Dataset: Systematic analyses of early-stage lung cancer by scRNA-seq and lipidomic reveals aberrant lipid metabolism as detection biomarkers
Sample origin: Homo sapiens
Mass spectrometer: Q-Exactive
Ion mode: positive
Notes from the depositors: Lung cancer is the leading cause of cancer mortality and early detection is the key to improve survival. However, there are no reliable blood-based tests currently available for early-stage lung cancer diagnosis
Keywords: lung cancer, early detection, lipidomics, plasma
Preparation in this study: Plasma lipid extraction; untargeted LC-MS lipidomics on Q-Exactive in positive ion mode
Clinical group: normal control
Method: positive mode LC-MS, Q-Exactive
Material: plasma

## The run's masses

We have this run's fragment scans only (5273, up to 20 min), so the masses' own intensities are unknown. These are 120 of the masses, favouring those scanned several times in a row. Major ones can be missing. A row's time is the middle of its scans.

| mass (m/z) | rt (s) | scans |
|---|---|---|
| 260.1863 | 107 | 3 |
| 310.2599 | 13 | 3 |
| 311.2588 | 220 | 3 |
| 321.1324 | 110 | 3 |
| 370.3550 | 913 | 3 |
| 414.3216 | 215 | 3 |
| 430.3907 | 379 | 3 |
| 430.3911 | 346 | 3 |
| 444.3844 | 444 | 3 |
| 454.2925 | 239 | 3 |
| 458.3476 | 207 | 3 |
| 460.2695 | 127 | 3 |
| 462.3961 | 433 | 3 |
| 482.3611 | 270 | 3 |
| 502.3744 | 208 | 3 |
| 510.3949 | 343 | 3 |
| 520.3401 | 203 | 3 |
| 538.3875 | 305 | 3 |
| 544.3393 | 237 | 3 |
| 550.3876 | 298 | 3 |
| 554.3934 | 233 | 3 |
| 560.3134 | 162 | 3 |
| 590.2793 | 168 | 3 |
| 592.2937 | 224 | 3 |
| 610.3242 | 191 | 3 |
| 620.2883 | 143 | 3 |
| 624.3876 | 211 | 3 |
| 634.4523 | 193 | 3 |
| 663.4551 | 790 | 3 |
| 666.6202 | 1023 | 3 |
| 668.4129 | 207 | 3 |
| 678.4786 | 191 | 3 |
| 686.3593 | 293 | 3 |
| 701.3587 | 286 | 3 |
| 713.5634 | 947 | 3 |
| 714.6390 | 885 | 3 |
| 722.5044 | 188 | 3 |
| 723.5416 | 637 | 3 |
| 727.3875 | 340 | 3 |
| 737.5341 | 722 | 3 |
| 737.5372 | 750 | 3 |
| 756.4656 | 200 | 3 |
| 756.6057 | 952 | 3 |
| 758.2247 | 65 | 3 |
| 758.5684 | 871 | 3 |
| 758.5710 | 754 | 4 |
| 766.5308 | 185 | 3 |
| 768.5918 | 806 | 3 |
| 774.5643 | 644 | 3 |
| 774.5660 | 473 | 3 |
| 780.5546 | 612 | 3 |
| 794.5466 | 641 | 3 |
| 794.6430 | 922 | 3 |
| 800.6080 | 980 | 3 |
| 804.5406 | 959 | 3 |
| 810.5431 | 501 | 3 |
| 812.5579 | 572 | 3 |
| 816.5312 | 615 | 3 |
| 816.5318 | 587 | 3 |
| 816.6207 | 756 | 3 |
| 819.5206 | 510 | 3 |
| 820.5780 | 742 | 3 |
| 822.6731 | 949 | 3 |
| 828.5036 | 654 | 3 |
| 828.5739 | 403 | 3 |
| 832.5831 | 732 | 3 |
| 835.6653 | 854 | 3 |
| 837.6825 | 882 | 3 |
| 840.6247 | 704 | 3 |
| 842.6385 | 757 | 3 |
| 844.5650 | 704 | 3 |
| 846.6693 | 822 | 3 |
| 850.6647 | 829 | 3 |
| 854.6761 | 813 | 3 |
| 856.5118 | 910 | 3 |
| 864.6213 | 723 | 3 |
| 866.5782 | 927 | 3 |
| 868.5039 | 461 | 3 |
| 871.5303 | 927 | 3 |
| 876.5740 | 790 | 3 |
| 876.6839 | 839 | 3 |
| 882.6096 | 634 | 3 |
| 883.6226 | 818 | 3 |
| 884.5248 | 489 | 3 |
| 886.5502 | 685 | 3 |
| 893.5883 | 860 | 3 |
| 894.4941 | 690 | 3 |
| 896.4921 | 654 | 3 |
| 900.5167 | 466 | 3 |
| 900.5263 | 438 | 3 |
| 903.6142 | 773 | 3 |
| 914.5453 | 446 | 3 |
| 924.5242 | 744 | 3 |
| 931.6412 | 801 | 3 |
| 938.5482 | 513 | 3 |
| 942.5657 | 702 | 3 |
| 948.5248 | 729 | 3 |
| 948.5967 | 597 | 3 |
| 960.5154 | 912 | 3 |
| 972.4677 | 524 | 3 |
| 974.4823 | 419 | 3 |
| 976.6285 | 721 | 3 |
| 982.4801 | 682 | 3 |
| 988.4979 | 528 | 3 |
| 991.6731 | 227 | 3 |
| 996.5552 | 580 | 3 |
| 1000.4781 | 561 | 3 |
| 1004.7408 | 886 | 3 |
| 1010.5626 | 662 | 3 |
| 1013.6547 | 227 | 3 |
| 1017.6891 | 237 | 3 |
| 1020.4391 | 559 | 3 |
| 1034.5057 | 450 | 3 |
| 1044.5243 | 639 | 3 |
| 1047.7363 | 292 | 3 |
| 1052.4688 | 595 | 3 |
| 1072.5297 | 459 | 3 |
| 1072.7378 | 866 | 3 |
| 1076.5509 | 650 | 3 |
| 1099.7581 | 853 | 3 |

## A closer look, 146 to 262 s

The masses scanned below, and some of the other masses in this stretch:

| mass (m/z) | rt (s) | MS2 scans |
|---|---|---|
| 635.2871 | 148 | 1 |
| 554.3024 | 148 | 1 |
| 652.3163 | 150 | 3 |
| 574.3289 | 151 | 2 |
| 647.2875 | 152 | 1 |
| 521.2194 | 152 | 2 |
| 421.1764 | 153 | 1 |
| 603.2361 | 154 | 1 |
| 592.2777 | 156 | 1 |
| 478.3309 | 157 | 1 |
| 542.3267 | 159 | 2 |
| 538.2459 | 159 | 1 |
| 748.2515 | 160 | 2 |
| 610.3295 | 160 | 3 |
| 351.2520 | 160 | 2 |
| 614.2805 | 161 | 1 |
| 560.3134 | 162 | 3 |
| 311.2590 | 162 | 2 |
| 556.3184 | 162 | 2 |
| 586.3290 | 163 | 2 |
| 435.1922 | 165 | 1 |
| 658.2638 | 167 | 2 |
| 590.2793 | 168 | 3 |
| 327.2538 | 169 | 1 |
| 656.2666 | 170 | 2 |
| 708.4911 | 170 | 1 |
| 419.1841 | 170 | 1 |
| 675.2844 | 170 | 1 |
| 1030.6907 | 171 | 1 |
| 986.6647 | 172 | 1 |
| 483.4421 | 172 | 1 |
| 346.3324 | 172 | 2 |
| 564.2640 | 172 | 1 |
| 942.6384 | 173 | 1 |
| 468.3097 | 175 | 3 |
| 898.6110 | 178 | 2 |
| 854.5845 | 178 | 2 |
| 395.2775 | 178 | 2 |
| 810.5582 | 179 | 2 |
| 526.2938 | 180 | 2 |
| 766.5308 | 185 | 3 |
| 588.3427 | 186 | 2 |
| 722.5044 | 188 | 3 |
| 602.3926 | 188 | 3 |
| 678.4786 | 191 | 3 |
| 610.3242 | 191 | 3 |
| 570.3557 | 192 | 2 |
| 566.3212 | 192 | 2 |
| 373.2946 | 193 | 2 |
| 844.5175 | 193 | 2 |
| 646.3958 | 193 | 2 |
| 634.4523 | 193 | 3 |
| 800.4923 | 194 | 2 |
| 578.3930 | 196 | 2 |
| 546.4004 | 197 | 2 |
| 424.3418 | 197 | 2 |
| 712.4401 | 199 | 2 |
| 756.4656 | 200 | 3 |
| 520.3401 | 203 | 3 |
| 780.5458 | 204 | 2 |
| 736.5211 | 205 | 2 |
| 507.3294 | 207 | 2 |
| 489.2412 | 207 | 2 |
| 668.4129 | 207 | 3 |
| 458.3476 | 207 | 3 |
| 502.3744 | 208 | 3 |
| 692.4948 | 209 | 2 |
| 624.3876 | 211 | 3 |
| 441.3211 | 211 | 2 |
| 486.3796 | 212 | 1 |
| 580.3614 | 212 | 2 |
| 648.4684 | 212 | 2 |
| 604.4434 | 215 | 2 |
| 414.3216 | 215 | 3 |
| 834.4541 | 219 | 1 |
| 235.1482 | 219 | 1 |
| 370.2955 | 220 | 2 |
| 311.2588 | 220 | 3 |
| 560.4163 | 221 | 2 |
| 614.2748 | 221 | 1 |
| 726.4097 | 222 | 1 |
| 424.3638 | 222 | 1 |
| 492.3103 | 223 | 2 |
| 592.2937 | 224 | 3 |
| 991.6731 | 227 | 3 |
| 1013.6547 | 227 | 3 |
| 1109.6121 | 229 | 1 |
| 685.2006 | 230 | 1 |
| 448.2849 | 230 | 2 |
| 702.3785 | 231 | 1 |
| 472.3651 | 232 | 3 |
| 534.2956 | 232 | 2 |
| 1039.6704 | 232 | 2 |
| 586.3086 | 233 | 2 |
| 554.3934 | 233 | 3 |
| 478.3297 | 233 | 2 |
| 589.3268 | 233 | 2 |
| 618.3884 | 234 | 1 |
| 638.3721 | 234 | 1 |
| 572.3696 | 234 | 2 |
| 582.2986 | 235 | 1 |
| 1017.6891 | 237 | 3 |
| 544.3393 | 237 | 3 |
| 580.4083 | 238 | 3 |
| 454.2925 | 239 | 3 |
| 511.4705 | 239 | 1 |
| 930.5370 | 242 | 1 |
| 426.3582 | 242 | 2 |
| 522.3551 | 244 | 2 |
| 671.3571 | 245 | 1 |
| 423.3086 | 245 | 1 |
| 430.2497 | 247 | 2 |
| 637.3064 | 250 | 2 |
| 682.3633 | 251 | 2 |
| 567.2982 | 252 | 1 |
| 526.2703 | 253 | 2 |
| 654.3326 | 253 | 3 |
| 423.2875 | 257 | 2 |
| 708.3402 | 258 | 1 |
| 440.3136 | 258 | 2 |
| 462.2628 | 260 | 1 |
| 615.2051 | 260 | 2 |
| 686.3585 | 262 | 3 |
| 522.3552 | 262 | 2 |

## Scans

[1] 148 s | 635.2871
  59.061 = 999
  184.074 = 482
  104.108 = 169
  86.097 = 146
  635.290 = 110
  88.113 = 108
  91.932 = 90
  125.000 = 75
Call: By mass alone: 104.108 C5H14NO+, 88.113 C5H14N+, 86.097 C5H12N+, 59.061 C2H7N2+.

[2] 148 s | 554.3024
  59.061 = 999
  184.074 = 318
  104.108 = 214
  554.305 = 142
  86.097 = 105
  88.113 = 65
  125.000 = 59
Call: By mass alone: 104.108 C5H14NO+, 88.113 C5H14N+, 86.097 C5H12N+, 59.061 C2H7N2+.

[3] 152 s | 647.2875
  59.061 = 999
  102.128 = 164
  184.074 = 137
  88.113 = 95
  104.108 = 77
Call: By mass alone: 104.108 C5H14NO+, 102.128 C6H16N+, 88.113 C5H14N+, 59.061 C2H7N2+.

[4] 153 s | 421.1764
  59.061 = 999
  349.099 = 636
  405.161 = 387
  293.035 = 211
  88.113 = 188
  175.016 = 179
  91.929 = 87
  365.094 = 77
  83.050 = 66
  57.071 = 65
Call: Ranked ion formulas (unconfirmed): C24H25N2O5+ 0.29. By mass alone: 88.113 C5H14N+, 59.061 C2H7N2+, 57.071 C4H9+.

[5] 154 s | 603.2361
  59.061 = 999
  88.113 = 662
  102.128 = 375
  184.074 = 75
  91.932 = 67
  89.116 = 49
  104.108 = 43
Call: By mass alone: 102.128 C6H16N+, 88.113 C5H14N+, 59.061 C2H7N2+.

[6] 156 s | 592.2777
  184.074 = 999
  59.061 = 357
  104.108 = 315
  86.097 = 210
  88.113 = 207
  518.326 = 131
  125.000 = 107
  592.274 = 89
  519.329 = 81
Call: By mass alone: 104.108 C5H14NO+, 88.113 C5H14N+, 86.097 C5H12N+, 59.061 C2H7N2+.

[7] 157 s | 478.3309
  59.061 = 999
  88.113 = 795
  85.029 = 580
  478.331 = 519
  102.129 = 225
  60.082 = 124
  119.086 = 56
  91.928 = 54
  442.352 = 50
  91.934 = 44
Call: By mass alone: 119.086 C9H11+, 102.129 C6H16N+, 88.113 C5H14N+, 85.029 C4H5O2+, 60.082 C3H10N+, 59.061 C2H7N2+.

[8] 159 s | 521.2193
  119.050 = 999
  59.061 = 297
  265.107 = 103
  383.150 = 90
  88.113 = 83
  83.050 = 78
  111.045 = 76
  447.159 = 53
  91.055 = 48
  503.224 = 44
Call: By mass alone: 88.113 C5H14N+, 59.061 C2H7N2+.

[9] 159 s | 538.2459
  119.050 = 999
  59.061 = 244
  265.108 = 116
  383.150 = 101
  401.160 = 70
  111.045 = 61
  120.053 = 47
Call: Ion formula probably C30H36NO8+. (p = 0.66).
Peak formulas, by exact mass:
- 111.045 = C6H7O2+
- 119.050 = C8H7O+
- 265.108 = C14H17O5+
- 383.150 = C22H23O6+
- 401.160 = C22H25O7+

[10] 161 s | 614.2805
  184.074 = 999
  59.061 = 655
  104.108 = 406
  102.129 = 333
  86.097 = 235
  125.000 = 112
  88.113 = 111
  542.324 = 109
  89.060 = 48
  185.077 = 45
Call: By mass alone: 104.108 C5H14NO+, 102.129 C6H16N+, 88.113 C5H14N+, 86.097 C5H12N+, 59.061 C2H7N2+.

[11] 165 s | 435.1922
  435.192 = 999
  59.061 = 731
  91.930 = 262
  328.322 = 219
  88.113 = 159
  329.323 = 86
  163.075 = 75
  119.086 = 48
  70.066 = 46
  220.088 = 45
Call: By mass alone: 88.113 C5H14N+, 70.066 C4H8N+, 59.061 C2H7N2+.

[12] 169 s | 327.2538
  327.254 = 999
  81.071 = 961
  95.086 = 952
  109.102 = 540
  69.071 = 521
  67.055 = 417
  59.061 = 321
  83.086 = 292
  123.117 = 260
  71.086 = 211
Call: Likely formula C19H34O4 ([M+H]+, ion C19H35O4+). (p = 0.90).
Peak formulas, by exact mass:
- 67.055 = C5H7+
- 69.071 = C5H9+
- 71.086 = C5H11+
- 81.071 = C6H9+
- 83.086 = C6H11+
- 95.086 = C7H11+
- 109.102 = C8H13+
- 123.117 = C9H15+
- 327.254 = precursor

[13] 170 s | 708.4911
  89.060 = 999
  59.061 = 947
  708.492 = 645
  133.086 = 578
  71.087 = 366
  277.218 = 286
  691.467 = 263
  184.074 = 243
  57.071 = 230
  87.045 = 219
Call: Ion formula probably C36H70NO12+. (p = 0.61).
Candidates for C36H66O12 [M+NH4]+, with the chance of each:
- Octoxynol-11, CC(C)(C)CC(C)(C)c1ccc(OCCOCCOCCOCCOCCOCCOCCOCCOCCOCCOCCO)cc1 (44%)
- CCCCCCCCc1ccc(OCCOCCOCCOCCOCCOCCOCCOCCOCCOCCOCCO)cc1 (4%)
- not listed (52%)
Peak formulas, by exact mass:
- 57.071 = C4H9+
- 71.087 = C5H11+
- 87.045 = C4H7O2+
- 89.060 = C4H9O2+
- 133.086 = C6H13O3+
- 277.218 = C18H29O2+
- 691.467 = C36H67O12+ (loss of NH3)
- 708.492 = precursor

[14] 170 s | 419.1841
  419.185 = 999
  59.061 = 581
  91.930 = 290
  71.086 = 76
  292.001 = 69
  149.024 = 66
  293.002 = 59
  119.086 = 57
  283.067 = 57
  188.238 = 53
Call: By mass alone: 119.086 C9H11+, 71.086 C5H11+, 59.061 C2H7N2+.

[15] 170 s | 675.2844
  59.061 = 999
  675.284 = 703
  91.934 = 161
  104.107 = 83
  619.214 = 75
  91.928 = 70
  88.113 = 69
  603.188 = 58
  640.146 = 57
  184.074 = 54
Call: By mass alone: 104.107 C5H14NO+, 88.113 C5H14N+, 59.061 C2H7N2+.

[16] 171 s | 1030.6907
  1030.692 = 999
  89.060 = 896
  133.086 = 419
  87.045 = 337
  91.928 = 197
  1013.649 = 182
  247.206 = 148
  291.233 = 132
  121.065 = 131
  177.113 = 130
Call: Tentatively CCCCCCCCCc1ccc(OCCOCCOCCOCCOCCOCCOCCOCCOCCOCCOCCOCCOCCOCCOCCOCCOCCOCCO)cc1 (C51H96O19, [M+NH4]+). (p = 0.67).
Candidates for C51H96O19 [M+NH4]+, with the chance of each:
- CCCCCCCCCc1ccc(OCCOCCOCCOCCOCCOCCOCCOCCOCCOCCOCCOCCOCCOCCOCCOCCOCCOCCO)cc1 (67%)
- not listed (33%)
Peak formulas, by exact mass:
- 87.045 = C4H7O2+
- 89.060 = C4H9O2+
- 121.065 = C8H9O+
- 133.086 = C6H13O3+
- 177.113 = C8H17O4+
- 247.206 = C17H27O+
- 291.233 = C19H31O2+
- 1030.692 = precursor

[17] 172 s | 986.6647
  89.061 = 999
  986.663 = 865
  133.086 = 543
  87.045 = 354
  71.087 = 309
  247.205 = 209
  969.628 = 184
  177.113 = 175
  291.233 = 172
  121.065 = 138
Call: Tentatively CCCCCCCCCc1ccc(OCCOCCOCCOCCOCCOCCOCCOCCOCCOCCOCCOCCOCCOCCOCCOCCOCCO)cc1 or a related isomer (C49H92O18, [M+NH4]+). (p = 0.52). Likely class: Phenol ethers.
Candidates for C49H92O18 [M+NH4]+, with the chance of each:
- CCCCCCCCCc1ccc(OCCOCCOCCOCCOCCOCCOCCOCCOCCOCCOCCOCCOCCOCCOCCOCCOCCO)cc1 (37%)
- CCCCCCC(C)(C)c1ccc(OCCOCCOCCOCCOCCOCCOCCOCCOCCOCCOCCOCCOCCOCCOCCOCCOCCO)cc1 (8%)
- CCCCCC(C)(CC)c1ccc(OCCOCCOCCOCCOCCOCCOCCOCCOCCOCCOCCOCCOCCOCCOCCOCCOCCO)cc1 (7%)
- not listed (48%)
Peak formulas, by exact mass:
- 71.087 = C5H11+
- 87.045 = C4H7O2+
- 89.061 = C4H9O2+
- 121.065 = C8H9O+
- 133.086 = C6H13O3+
- 177.113 = C8H17O4+
- 291.233 = C19H31O2+
- 986.663 = precursor

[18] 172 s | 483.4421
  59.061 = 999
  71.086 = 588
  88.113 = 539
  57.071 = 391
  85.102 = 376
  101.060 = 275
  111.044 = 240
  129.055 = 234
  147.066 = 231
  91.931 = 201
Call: Likely formula C30H58O4 ([M+H]+, ion C30H59O4+). (p = 0.91). Likely class: Fatty Acyls. A better scan would help confirm this.
Candidates for C30H58O4 [M+H]+, with the chance of each:
- bis(10-methylundecyl) hexanedioate, CC(C)CCCCCCCCCOC(=O)CCCCC(=O)OCCCCCCCCCC(C)C (21%)
- didodecyl hexanedioate, CCCCCCCCCCCCOC(=O)CCCCC(=O)OCCCCCCCCCCCC (8%)
- bis(2-ethyldecyl) hexanedioate, CCCCCCCCC(CC)COC(=O)CCCCC(=O)OCC(CC)CCCCCCCC (4%)
- bis(2-butyloctyl) hexanedioate, CCCCCCC(CCCC)COC(=O)CCCCC(=O)OCC(CCCC)CCCCCC (4%)
- not listed (63%)
Peak formulas, by exact mass:
- 57.071 = C4H9+
- 71.086 = C5H11+
- 85.102 = C6H13+
- 101.060 = C5H9O2+
- 111.044 = C6H7O2+
- 129.055 = C6H9O3+
- 147.066 = C6H11O4+

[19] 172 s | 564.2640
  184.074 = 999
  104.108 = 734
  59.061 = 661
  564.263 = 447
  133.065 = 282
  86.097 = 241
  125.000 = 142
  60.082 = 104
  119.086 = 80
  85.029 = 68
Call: By mass alone: 119.086 C9H11+, 104.108 C5H14NO+, 86.097 C5H12N+, 85.029 C4H5O2+, 60.082 C3H10N+, 59.061 C2H7N2+.

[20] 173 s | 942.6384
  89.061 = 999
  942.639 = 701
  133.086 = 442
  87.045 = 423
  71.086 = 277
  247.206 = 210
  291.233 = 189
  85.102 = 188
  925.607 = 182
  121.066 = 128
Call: Tentatively CCCCCCCCCc1ccc(OCCOCCOCCOCCOCCOCCOCCOCCOCCOCCOCCOCCOCCOCCOCCOCCO)cc1 or a related isomer (C47H88O17, [M+NH4]+). (p = 0.52). Likely class: Phenol ethers.
Candidates for C47H88O17 [M+NH4]+, with the chance of each:
- CCCCCCCCCc1ccc(OCCOCCOCCOCCOCCOCCOCCOCCOCCOCCOCCOCCOCCOCCOCCOCCO)cc1 (37%)
- CCCCCCC(C)(C)c1ccc(OCCOCCOCCOCCOCCOCCOCCOCCOCCOCCOCCOCCOCCOCCOCCOCCO)cc1 (7%)
- CCCCCC(C)(CC)c1ccc(OCCOCCOCCOCCOCCOCCOCCOCCOCCOCCOCCOCCOCCOCCOCCOCCO)cc1 (6%)
- CCCC(C)(CC(C)C)c1ccc(OCCOCCOCCOCCOCCOCCOCCOCCOCCOCCOCCOCCOCCOCCOCCOCCO)cc1 (6%)
- not listed (44%)
Peak formulas, by exact mass:
- 71.086 = C5H11+
- 85.102 = C6H13+
- 87.045 = C4H7O2+
- 89.061 = C4H9O2+
- 121.066 = C8H9O+
- 133.086 = C6H13O3+
- 247.206 = C17H27O+
- 291.233 = C19H31O2+
- 942.639 = precursor

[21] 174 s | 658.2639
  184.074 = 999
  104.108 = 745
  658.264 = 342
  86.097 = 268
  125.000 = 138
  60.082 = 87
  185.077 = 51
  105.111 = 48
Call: By mass alone: 104.108 C5H14NO+, 86.097 C5H12N+, 60.082 C3H10N+.

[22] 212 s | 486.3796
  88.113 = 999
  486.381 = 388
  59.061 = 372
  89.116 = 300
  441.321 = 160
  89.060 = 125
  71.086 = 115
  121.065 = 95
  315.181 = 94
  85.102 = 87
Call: Ion formula probably C27H52NO6+. (p = 0.58).
Peak formulas, by exact mass:
- 71.086 = C5H11+
- 85.102 = C6H13+
- 121.065 = C8H9O+
- 315.181 = C16H27O6+
- 441.321 = C25H45O6+ (loss of C2H7N)
- 486.381 = precursor

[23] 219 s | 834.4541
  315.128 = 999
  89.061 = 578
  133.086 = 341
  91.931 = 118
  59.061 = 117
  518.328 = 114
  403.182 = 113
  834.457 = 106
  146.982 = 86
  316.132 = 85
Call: By mass alone: 89.061 C4H9O2+, 59.061 C2H7N2+.

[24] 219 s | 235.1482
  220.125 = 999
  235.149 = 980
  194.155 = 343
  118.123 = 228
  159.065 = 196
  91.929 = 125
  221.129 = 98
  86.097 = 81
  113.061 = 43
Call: By mass alone: 118.123 C6H16NO+, 86.097 C5H12N+.

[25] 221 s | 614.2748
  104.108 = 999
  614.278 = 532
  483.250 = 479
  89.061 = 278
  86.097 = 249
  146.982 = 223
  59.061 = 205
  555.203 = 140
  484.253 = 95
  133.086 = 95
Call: Mass differences fit C3H9N to 555.203. By mass alone: 104.108 C5H14NO+, 89.061 C4H9O2+, 86.097 C5H12N+, 59.061 C2H7N2+.

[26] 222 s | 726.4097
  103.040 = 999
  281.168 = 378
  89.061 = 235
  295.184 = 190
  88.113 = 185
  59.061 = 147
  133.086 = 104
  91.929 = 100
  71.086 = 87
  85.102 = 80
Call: By mass alone: 103.040 C4H7O3+, 89.061 C4H9O2+, 88.113 C5H14N+, 85.102 C6H13+, 71.086 C5H11+, 59.061 C2H7N2+.

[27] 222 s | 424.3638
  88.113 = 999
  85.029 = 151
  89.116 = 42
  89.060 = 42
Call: Ion formula probably C22H50NO6+. (p = 0.86). Likely class: Organooxygen compounds.
Peak formulas, by exact mass:
- 85.029 = C4H5O2+

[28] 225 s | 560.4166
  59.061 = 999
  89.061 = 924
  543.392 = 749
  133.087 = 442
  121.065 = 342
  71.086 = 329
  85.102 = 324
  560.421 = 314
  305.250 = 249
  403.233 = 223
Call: Likely formula C30H54O8 ([M+NH4]+, ion C30H58NO8+). (p = 0.98).
Peak formulas, by exact mass:
- 71.086 = C5H11+
- 85.102 = C6H13+
- 121.065 = C8H9O+
- 305.250 = C20H33O2+
- 403.233 = C20H35O8+
- 543.392 = C30H55O8+ (loss of NH3)
- 560.421 = precursor

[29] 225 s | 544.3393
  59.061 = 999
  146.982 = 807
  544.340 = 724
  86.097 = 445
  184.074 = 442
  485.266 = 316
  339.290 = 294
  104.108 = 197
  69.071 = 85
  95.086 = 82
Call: Ion formula probably C26H52NNaO7P+. (p = 0.81). Likely class: Glycerophospholipids.
Peak formulas, by exact mass:
- 69.071 = C5H9+
- 86.097 = C5H12N+
- 95.086 = C7H11+
- 104.108 = C5H14NO+
- 146.982 = C2H5NaO4P+
- 485.266 = C23H43NaO7P+ (loss of C3H9N)
- 544.340 = precursor

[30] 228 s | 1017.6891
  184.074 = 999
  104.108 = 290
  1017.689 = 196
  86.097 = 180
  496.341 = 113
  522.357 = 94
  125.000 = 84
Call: By mass alone: 104.108 C5H14NO+, 86.097 C5H12N+.

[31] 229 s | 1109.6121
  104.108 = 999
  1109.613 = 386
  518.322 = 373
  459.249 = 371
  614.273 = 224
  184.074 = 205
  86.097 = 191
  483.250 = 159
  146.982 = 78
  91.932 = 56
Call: By mass alone: 104.108 C5H14NO+, 86.097 C5H12N+.

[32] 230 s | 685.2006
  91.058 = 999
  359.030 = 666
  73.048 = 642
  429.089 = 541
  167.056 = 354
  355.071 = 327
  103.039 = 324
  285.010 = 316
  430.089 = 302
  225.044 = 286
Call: Likely siloxane background ion. (p = 0.95)

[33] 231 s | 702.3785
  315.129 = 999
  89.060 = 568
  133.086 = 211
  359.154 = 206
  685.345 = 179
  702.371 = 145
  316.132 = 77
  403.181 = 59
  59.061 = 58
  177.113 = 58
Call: By mass alone: 89.060 C4H9O2+, 59.061 C2H7N2+.

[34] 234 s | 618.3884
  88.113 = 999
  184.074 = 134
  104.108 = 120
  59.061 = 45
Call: By mass alone: 104.108 C5H14NO+, 88.113 C5H14N+.

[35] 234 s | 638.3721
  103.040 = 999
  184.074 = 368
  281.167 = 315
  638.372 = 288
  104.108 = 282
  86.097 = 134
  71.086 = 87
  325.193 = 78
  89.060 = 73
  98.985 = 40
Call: By mass alone: 104.108 C5H14NO+, 103.040 C4H7O3+, 89.060 C4H9O2+, 86.097 C5H12N+, 71.086 C5H11+.

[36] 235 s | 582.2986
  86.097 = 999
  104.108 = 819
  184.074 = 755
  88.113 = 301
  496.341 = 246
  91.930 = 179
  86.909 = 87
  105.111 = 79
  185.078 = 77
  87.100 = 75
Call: Probably LPC 20:4, C28H50NO7P, as [M+K]+. (p = 0.76).
Peak formulas, by exact mass:
- 86.097 = C5H12N+
- 88.113 = C5H14N+
- 104.108 = C5H14NO+

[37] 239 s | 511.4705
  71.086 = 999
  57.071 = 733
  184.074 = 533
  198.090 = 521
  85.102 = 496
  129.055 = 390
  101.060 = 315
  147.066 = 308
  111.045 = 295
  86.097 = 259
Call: By mass alone: 86.097 C5H12N+, 85.102 C6H13+, 71.086 C5H11+, 57.071 C4H9+.

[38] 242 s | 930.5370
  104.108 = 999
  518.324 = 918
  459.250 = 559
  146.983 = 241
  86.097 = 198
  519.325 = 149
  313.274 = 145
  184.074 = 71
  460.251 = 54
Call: By mass alone: 104.108 C5H14NO+, 86.097 C5H12N+.

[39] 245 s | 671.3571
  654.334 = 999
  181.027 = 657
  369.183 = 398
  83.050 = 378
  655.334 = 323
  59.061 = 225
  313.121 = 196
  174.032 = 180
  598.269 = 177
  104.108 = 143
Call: Ranked ion formulas (unconfirmed): C42H47N4O4+ 0.14; C36H51N2O10+ 0.11. Mass differences fit NH3 to 654.334. By mass alone: 104.108 C5H14NO+, 59.061 C2H7N2+.

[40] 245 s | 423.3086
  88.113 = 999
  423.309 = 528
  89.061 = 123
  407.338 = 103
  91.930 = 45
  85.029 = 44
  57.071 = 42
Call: By mass alone: 89.061 C4H9O2+, 88.113 C5H14N+.

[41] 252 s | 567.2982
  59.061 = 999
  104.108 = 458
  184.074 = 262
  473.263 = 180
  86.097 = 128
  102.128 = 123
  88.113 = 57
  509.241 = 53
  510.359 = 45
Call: By mass alone: 104.108 C5H14NO+, 102.128 C6H16N+, 88.113 C5H14N+, 86.097 C5H12N+, 59.061 C2H7N2+.

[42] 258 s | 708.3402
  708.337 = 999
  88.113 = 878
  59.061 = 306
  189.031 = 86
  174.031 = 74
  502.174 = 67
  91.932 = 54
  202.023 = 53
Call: By mass alone: 88.113 C5H14N+, 59.061 C2H7N2+.

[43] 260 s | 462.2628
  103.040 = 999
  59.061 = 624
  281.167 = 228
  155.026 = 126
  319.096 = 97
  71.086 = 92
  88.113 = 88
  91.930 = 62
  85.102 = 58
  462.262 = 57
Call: Ion formula probably C23H41ClNO6+. (p = 0.61).
Candidates for C23H37ClO6 [M+NH4]+, with the chance of each:
- CCCCCCCCCc1ccc(OCCOCCOCCOCC(=O)O)c(Cl)c1 (in silico) (12%)
- not listed (88%)
Peak formulas, by exact mass:
- 71.086 = C5H11+
- 85.102 = C6H13+
- 103.040 = C4H7O3+
- 155.026 = C8H8ClO+
- 281.167 = C17H26ClO+
- 319.096 = C14H20ClO6+
- 462.262 = precursor

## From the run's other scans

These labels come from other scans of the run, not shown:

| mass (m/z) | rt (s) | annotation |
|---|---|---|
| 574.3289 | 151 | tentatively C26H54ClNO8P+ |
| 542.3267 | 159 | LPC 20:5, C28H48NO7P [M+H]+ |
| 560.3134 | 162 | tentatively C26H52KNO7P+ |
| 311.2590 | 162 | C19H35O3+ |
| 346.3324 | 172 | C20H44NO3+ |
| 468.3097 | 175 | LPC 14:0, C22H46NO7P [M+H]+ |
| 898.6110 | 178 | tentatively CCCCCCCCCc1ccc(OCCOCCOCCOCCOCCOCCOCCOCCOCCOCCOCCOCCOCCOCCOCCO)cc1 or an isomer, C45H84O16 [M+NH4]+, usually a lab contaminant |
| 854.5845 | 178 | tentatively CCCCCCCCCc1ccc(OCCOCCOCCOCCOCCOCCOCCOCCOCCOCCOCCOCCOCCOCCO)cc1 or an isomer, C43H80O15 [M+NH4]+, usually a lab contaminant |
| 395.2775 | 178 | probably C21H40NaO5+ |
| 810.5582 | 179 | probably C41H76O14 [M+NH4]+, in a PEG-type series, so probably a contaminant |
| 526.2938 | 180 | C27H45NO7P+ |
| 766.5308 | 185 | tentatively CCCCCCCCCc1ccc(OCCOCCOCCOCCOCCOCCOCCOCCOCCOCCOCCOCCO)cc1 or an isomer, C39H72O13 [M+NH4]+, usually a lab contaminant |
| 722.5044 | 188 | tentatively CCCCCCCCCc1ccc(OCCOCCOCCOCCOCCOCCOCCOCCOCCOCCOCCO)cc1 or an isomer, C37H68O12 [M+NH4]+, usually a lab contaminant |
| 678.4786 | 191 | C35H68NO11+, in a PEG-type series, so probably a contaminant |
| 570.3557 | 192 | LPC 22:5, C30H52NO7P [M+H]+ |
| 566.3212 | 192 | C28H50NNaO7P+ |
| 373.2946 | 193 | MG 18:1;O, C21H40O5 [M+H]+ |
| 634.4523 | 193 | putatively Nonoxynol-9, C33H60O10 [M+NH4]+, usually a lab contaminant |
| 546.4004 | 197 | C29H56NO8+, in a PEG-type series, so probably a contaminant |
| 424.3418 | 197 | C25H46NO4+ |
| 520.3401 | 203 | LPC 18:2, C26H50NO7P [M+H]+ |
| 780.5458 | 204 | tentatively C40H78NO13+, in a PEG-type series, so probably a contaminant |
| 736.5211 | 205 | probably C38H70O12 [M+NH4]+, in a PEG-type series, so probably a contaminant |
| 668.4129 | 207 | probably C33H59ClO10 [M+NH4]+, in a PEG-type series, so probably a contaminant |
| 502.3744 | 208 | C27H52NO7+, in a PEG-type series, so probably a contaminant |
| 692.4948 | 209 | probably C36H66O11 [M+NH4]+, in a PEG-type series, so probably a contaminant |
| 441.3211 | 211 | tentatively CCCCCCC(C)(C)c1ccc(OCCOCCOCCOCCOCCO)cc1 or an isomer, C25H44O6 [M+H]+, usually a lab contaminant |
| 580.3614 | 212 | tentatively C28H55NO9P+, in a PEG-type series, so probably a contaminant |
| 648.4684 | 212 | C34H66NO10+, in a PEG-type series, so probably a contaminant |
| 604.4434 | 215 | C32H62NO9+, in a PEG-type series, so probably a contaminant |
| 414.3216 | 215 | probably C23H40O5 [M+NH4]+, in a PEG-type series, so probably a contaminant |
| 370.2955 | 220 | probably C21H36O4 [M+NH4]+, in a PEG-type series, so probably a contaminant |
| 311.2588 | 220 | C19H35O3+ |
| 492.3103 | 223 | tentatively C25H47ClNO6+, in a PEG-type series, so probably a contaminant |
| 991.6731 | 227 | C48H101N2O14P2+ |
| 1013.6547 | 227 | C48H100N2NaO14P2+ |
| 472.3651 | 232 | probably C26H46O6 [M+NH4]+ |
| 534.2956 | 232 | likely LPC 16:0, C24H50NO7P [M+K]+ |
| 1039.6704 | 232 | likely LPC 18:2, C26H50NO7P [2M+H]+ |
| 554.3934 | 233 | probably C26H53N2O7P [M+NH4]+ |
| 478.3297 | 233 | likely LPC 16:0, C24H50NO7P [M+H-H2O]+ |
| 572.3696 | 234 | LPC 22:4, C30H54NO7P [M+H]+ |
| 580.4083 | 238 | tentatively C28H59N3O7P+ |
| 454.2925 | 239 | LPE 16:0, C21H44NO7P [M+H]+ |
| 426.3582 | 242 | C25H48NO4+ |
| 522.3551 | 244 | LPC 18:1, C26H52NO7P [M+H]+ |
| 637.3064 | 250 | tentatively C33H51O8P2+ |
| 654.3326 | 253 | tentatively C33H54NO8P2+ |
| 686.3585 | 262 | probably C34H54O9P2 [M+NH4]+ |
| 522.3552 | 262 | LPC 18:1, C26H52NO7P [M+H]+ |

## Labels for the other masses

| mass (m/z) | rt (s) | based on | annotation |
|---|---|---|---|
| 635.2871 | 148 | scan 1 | unknown |
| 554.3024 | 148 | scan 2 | unknown |
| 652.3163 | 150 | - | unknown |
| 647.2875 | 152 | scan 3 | unknown |
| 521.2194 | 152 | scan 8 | unknown |
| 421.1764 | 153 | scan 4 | unknown |
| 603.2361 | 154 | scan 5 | unknown |
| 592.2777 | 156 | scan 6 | unknown |
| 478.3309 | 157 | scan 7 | unknown |
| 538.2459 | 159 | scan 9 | tentatively C30H36NO8+ |
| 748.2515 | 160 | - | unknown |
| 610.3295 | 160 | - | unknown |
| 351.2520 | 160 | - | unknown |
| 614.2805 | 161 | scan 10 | unknown |
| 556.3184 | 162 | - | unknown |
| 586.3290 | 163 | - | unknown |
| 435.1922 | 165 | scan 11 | unknown |
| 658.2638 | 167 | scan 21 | unknown |
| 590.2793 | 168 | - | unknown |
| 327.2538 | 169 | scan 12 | probably C19H34O4 [M+H]+ |
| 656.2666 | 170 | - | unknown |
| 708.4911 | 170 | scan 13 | tentatively C36H70NO12+ |
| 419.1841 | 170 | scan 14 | unknown |
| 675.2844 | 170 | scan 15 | unknown |
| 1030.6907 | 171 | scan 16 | tentatively CCCCCCCCCc1ccc(OCCOCCOCCOCCOCCOCCOCCOCCOCCOCCOCCOCCOCCOCCOCCOCCOCCOCCO)cc1, C51H96O19 [M+NH4]+, usually a lab contaminant |
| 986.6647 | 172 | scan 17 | tentatively CCCCCCCCCc1ccc(OCCOCCOCCOCCOCCOCCOCCOCCOCCOCCOCCOCCOCCOCCOCCOCCOCCO)cc1 or an isomer, C49H92O18 [M+NH4]+, usually a lab contaminant |
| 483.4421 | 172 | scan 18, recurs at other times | probably C30H58O4 [M+H]+ (perhaps background, or a peak's tail) |
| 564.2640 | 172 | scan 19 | unknown |
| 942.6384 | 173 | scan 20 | tentatively CCCCCCCCCc1ccc(OCCOCCOCCOCCOCCOCCOCCOCCOCCOCCOCCOCCOCCOCCOCCOCCO)cc1 or an isomer, C47H88O17 [M+NH4]+, usually a lab contaminant |
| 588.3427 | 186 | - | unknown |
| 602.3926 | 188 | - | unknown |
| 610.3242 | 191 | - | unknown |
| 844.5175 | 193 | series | likely a PEG-type polymer or detergent, in a series 44.026 Da apart in neutral mass |
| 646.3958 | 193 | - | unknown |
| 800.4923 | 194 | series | likely a PEG-type polymer or detergent, in a series 44.026 Da apart in neutral mass |
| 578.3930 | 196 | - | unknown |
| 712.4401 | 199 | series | likely a PEG-type polymer or detergent, in a series 44.026 Da apart in neutral mass |
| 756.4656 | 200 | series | likely a PEG-type polymer or detergent, in a series 44.026 Da apart in neutral mass |
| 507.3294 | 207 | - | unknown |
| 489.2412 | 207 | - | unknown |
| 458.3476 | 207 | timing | probably [M+NH4]+ of the molecule that gives 441.3211 (tentatively CCCCCCC(C)(C)c1ccc(OCCOCCOCCOCCOCCO)cc1 or an isomer), usually a lab contaminant |
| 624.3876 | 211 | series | likely a PEG-type polymer or detergent, in a series 44.026 Da apart in neutral mass |
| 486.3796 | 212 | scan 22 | tentatively C27H52NO6+ |
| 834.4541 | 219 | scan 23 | unknown |
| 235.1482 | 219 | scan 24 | unknown |
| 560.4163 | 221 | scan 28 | probably C30H54O8 [M+NH4]+, in a PEG-type series, so probably a contaminant |
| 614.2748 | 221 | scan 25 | unknown |
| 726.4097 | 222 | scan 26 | unknown |
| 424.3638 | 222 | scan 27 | tentatively C22H50NO6+ |
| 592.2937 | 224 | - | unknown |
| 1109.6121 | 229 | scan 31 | unknown |
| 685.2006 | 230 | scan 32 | probably a siloxane background ion |
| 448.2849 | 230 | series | likely a PEG-type polymer or detergent, in a series 44.026 Da apart in neutral mass |
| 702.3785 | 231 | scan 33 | unknown |
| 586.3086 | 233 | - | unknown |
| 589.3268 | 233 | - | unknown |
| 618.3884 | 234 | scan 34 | unknown |
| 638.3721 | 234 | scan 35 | unknown |
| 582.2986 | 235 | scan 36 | likely LPC 20:4, C28H50NO7P [M+K]+ |
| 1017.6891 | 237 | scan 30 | unknown |
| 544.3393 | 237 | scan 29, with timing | tentatively C26H52NNaO7P+, though it may just be [M+H]+ of the molecule that gives 582.2986 (likely LPC 20:4) |
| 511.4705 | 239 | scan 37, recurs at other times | unknown (perhaps background, or a peak's tail) |
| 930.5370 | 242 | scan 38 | unknown |
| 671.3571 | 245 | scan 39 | unknown |
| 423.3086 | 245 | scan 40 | unknown |
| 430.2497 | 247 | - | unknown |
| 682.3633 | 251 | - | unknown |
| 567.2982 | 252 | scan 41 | unknown |
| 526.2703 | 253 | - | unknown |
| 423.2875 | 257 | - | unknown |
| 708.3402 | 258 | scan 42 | unknown |
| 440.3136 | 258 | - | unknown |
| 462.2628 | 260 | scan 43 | tentatively C23H41ClNO6+ |
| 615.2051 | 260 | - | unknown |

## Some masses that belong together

- At 211 s, 2 masses probably come from one molecule, tentatively CCCCCCC(C)(C)c1ccc(OCCOCCOCCOCCOCCO)cc1 or an isomer (C25H44O6), usually a lab contaminant: 441.3211 [M+H]+ and 458.3476 [M+NH4]+.